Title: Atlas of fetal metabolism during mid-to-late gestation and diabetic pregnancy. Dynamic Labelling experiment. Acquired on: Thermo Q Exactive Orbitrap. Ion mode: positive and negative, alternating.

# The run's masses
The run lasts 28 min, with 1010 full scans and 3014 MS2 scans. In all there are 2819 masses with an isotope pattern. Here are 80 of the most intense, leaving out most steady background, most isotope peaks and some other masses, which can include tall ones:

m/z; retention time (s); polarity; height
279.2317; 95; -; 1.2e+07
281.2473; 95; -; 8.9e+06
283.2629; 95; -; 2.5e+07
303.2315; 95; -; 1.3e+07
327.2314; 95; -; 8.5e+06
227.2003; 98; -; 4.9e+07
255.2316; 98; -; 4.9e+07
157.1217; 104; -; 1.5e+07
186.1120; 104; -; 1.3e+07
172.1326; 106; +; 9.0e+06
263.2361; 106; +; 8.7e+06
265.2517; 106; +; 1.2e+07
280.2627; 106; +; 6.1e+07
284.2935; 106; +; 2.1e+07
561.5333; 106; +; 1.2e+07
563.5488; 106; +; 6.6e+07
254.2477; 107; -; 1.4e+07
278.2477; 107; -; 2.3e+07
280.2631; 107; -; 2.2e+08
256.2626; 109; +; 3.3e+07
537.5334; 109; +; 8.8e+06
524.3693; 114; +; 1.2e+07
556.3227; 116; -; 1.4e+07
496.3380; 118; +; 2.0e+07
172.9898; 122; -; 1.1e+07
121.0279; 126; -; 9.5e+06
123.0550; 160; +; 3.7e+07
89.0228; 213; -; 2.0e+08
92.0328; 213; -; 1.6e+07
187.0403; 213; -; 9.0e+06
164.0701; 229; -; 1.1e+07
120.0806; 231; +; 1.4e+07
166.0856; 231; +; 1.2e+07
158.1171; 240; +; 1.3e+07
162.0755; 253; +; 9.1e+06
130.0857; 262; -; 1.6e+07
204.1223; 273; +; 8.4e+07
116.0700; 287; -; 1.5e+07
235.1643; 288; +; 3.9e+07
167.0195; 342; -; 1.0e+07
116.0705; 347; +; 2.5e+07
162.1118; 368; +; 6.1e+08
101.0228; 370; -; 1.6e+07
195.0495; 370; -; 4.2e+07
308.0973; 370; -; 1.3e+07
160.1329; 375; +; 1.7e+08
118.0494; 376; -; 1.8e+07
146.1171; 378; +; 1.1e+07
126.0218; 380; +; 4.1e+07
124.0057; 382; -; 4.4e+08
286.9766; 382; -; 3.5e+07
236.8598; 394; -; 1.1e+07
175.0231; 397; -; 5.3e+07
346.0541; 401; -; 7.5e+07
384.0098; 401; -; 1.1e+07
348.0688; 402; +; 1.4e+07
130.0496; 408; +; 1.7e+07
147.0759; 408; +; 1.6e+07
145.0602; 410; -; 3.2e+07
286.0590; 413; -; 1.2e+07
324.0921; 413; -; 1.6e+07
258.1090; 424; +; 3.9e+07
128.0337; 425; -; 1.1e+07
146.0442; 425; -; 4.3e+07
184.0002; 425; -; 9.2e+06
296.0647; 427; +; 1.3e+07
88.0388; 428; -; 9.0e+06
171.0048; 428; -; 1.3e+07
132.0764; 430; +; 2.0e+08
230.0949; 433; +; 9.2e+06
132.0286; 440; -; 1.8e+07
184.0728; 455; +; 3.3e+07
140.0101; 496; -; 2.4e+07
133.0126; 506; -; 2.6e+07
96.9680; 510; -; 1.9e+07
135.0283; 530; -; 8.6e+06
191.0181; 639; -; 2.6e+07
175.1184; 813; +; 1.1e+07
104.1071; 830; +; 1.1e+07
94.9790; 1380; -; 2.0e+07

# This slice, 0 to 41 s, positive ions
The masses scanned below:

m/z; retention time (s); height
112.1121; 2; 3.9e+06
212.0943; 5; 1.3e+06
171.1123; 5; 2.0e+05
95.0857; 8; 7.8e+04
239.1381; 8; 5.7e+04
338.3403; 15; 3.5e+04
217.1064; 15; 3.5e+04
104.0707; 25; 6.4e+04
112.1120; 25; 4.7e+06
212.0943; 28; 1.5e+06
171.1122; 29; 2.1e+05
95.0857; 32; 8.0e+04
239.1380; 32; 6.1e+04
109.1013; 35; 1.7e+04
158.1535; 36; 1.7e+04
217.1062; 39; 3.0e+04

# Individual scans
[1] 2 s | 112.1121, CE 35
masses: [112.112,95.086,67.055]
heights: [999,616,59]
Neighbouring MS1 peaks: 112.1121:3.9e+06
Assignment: The ion is C7H14N+. (p = 1.00).
Annotated peaks: 67.055 C5H7+ (C2H7N lost); 95.086 C7H11+ (NH3 lost); 112.112 C7H14N+ precursor

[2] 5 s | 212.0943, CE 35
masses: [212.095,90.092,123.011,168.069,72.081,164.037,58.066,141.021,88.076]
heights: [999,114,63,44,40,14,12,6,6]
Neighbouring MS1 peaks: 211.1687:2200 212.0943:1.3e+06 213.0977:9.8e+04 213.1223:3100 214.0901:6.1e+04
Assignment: The ion is C7H18NO4S+. (p = 1.00).
Annotated peaks: 58.066 C3H8N+ (C4H10O4S lost); 72.081 C4H10N+ (C3H8O4S lost); 88.076 C4H10NO+ (C3H8O3S lost); 90.092 C4H12NO+ (C3H6O3S lost); 123.011 C3H7O3S+ (C4H11NO lost); 141.021 C3H9O4S+ (C4H9N lost); 164.037 C5H10NO3S+; 168.069 C5H14NO3S+ (C2H4O lost); 212.095 C7H18NO4S+ precursor

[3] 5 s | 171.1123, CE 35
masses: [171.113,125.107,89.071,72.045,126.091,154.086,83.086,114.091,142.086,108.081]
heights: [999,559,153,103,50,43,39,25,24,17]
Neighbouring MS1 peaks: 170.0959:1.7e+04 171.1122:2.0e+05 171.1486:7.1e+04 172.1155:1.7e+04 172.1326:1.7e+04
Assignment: The ion is C8H15N2O2+. (p = 0.99).
Annotated peaks: 72.045 C3H6NO+ (C5H9NO lost); 83.086 C6H11+ (C2H4N2O2 lost); 89.071 C3H9N2O+ (C5H6O lost); 114.091 C6H12NO+ (C2H3NO lost); 125.107 C7H13N2+ (CH2O2 lost); 126.091 C7H12NO+ (CH3NO lost); 142.086 C7H12NO2+ (CH3N lost); 154.086 C8H12NO2+ (NH3 lost); 171.113 C8H15N2O2+ precursor

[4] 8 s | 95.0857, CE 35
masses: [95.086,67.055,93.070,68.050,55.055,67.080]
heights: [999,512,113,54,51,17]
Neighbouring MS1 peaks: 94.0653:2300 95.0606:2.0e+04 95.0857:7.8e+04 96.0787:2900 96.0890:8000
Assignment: The ion is C7H11+. (p = 0.99).
Annotated peaks: 55.055 C4H7+ (C3H4 lost); 67.055 C5H7+ (C2H4 lost); 95.086 C7H11+ precursor

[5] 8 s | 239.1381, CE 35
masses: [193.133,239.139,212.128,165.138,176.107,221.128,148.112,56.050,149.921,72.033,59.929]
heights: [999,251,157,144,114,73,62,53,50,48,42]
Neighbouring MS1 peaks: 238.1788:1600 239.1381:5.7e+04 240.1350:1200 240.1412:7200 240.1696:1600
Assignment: The ion is C12H19N2O3+. (p = 0.98).
Annotated peaks: 56.050 C3H6N+ (C9H13NO3 lost); 148.112 C10H14N+ (C2H5NO3 lost); 165.138 C10H17N2+ (C2H2O3 lost); 176.107 C11H14NO+ (CH5NO2 lost); 193.133 C11H17N2O+ (CH2O2 lost); 212.128 C11H18NO3+ (HCN lost); 221.128 C12H17N2O2+ (H2O lost); 239.139 C12H19N2O3+ precursor
Chance of each structure for C12H18N2O3 [M+H]+: O=C(O)C1C2CNCC(C2)C2CCCC(=O)N21 0.04; 2-amino-6-(2-formyl-5-methylpyrrol-1-yl)hexanoic acid, Cc1ccc(C=O)n1CCCCC(N)C(=O)O (in silico) 0.04; O=C(O)C1CC2(CN1)CC1(CCCC1)NC2=O 0.03; not listed 0.89

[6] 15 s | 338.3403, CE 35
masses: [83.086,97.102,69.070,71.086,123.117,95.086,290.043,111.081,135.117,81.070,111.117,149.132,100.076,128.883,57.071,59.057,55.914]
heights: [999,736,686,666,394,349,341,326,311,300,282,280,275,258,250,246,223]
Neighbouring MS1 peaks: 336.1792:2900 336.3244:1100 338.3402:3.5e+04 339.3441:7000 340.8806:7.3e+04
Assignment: Tentative: FA 22:1 amide (C22H43NO, [M+H]+).
Annotated peaks: 57.071 C4H9+; 69.070 C5H9+; 71.086 C5H11+; 81.070 C6H9+; 83.086 C6H11+; 95.086 C7H11+; 97.102 C7H13+; 100.076 C5H10NO+; 111.081 C7H11O+; 111.117 C8H15+; 135.117 C10H15+; 149.132 C11H17+

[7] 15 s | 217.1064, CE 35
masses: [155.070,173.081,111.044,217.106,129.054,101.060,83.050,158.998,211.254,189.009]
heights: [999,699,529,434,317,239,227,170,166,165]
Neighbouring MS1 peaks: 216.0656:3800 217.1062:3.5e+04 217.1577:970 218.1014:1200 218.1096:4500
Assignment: Likely formula C10H16O5 ([M+H]+, ion C10H17O5+). (p = 0.79).
Annotated peaks: 83.050 C5H7O+ (C5H10O4 lost); 101.060 C5H9O2+ (C5H8O3 lost); 111.044 C6H7O2+ (C4H10O3 lost); 129.054 C6H9O3+ (C4H8O2 lost); 155.070 C8H11O3+ (C2H6O2 lost); 173.081 C8H13O4+ (C2H4O lost); 217.106 C10H17O5+ precursor

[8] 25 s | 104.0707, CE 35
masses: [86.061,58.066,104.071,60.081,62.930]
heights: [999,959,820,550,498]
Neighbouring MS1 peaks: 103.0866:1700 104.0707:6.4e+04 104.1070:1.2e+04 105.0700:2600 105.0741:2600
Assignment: Likely formula C4H9NO2 ([M+H]+, ion C4H10NO2+). (p = 0.97). Class: Carboxylic acids and derivatives.
Annotated peaks: 58.066 C3H8N+ (CH2O2 lost); 60.081 C3H10N+ (CO2 lost); 86.061 C4H8NO+ (H2O lost); 104.071 C4H10NO2+ precursor
Chance of each structure for C4H9NO2 [M+H]+: 3-aminoisobutanoic acid, CC(CN)C(=O)O 0.23; not listed 0.77

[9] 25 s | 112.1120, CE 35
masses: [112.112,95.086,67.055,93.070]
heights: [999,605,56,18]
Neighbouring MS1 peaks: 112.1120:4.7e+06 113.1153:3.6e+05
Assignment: The ion is C7H14N+. (p = 1.00).
Annotated peaks: 67.055 C5H7+ (C2H7N lost); 95.086 C7H11+ (NH3 lost); 112.112 C7H14N+ precursor

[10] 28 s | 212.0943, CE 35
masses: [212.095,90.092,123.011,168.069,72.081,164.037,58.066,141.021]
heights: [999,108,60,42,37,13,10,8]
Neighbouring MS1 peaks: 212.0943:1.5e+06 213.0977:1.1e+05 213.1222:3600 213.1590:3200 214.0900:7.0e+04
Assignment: The ion is C7H18NO4S+. (p = 1.00).
Annotated peaks: 58.066 C3H8N+ (C4H10O4S lost); 72.081 C4H10N+ (C3H8O4S lost); 90.092 C4H12NO+ (C3H6O3S lost); 123.011 C3H7O3S+ (C4H11NO lost); 141.021 C3H9O4S+ (C4H9N lost); 164.037 C5H10NO3S+; 168.069 C5H14NO3S+ (C2H4O lost); 212.095 C7H18NO4S+ precursor

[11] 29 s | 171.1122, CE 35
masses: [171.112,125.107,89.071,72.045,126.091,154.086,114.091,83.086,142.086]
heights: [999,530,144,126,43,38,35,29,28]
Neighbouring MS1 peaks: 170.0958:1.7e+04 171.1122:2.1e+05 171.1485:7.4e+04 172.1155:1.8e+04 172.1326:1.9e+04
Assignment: The ion is C8H15N2O2+. (p = 0.99).
Annotated peaks: 72.045 C3H6NO+ (C5H9NO lost); 83.086 C6H11+ (C2H4N2O2 lost); 89.071 C3H9N2O+ (C5H6O lost); 114.091 C6H12NO+ (C2H3NO lost); 125.107 C7H13N2+ (CH2O2 lost); 126.091 C7H12NO+ (CH3NO lost); 142.086 C7H12NO2+ (CH3N lost); 154.086 C8H12NO2+ (NH3 lost); 171.112 C8H15N2O2+ precursor

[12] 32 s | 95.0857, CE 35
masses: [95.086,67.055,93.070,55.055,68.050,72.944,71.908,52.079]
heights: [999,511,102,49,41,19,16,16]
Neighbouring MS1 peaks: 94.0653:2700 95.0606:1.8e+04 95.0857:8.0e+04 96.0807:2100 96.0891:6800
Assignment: The ion is C7H11+. (p = 1.00).
Annotated peaks: 55.055 C4H7+ (C3H4 lost); 67.055 C5H7+ (C2H4 lost); 95.086 C7H11+ precursor

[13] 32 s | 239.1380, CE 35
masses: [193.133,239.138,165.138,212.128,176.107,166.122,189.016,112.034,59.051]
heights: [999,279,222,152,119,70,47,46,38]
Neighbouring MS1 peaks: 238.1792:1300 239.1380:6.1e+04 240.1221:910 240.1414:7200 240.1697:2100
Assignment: The ion is C12H19N2O3+. (p = 0.98). Class: Carboxylic acids and derivatives.
Annotated peaks: 165.138 C10H17N2+ (C2H2O3 lost); 176.107 C11H14NO+ (CH5NO2 lost); 193.133 C11H17N2O+ (CH2O2 lost); 212.128 C11H18NO3+ (HCN lost); 239.138 C12H19N2O3+ precursor
Chance of each structure for C12H18N2O3 [M+H]+: O=C(O)C1C2CNCC(C2)C2CCCC(=O)N21 0.04; 2-amino-6-(2-formyl-5-methylpyrrol-1-yl)hexanoic acid, Cc1ccc(C=O)n1CCCCC(N)C(=O)O (in silico) 0.04; O=C(O)C1CC2(CN1)CC1(CCCC1)NC2=O 0.03; not listed 0.89

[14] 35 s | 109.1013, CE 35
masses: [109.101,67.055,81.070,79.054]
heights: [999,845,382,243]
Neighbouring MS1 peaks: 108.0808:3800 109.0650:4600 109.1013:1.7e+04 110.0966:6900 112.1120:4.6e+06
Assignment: The ion is C8H13+. May be an in-source fragment. (p = 1.00).
Annotated peaks: 67.055 C5H7+ (C3H6 lost); 79.054 C6H7+ (C2H6 lost); 81.070 C6H9+ (C2H4 lost); 109.101 C8H13+ precursor

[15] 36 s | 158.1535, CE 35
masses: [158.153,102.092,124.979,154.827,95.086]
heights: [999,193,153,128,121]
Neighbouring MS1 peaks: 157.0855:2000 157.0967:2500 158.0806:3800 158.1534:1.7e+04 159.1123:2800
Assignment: The ion is C9H20NO+. (p = 0.96).
Annotated peaks: 95.086 C7H11+; 102.092 C5H12NO+ (C4H8 lost); 158.153 C9H20NO+ precursor

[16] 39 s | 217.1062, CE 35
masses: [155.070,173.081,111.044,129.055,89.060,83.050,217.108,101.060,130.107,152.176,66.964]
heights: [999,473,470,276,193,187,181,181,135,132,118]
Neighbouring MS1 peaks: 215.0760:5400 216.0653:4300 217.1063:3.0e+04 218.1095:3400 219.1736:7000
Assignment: Likely formula C10H16O5 ([M+H]+, ion C10H17O5+). (p = 0.79).
Annotated peaks: 83.050 C5H7O+ (C5H10O4 lost); 89.060 C4H9O2+ (C6H8O3 lost); 101.060 C5H9O2+ (C5H8O3 lost); 111.044 C6H7O2+ (C4H10O3 lost); 129.055 C6H9O3+ (C4H8O2 lost); 155.070 C8H11O3+ (C2H6O2 lost); 173.081 C8H13O4+ (C2H4O lost); 217.108 C10H17O5+ precursor

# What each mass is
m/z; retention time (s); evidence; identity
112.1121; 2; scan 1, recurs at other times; C7H14N+ (perhaps background, or a peak's tail)
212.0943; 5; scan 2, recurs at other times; C7H18NO4S+ (perhaps background, or a peak's tail)
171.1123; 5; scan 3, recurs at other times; C8H15N2O2+ (perhaps background, or a peak's tail)
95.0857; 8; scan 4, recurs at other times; C7H11+ (perhaps background, or a peak's tail)
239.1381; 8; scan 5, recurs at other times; C12H19N2O3+ (perhaps background, or a peak's tail)
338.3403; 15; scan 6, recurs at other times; tentatively FA 22:1 amide or an isomer, C22H43NO [M+H]+, usually a lab contaminant (perhaps background, or a peak's tail)
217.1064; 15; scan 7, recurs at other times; probably C10H16O5 [M+H]+ (perhaps background, or a peak's tail)
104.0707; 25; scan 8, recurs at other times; probably C4H9NO2 [M+H]+ (perhaps background, or a peak's tail)
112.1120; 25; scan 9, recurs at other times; C7H14N+ (perhaps background, or a peak's tail)
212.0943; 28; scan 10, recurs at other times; C7H18NO4S+ (perhaps background, or a peak's tail)
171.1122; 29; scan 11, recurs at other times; C8H15N2O2+ (perhaps background, or a peak's tail)
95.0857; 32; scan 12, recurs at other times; C7H11+ (perhaps background, or a peak's tail)
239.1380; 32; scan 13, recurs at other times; C12H19N2O3+ (perhaps background, or a peak's tail)
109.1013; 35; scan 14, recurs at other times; C8H13+ (perhaps background, or a peak's tail)
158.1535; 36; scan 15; C9H20NO+
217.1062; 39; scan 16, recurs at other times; probably C10H16O5 [M+H]+ (perhaps background, or a peak's tail)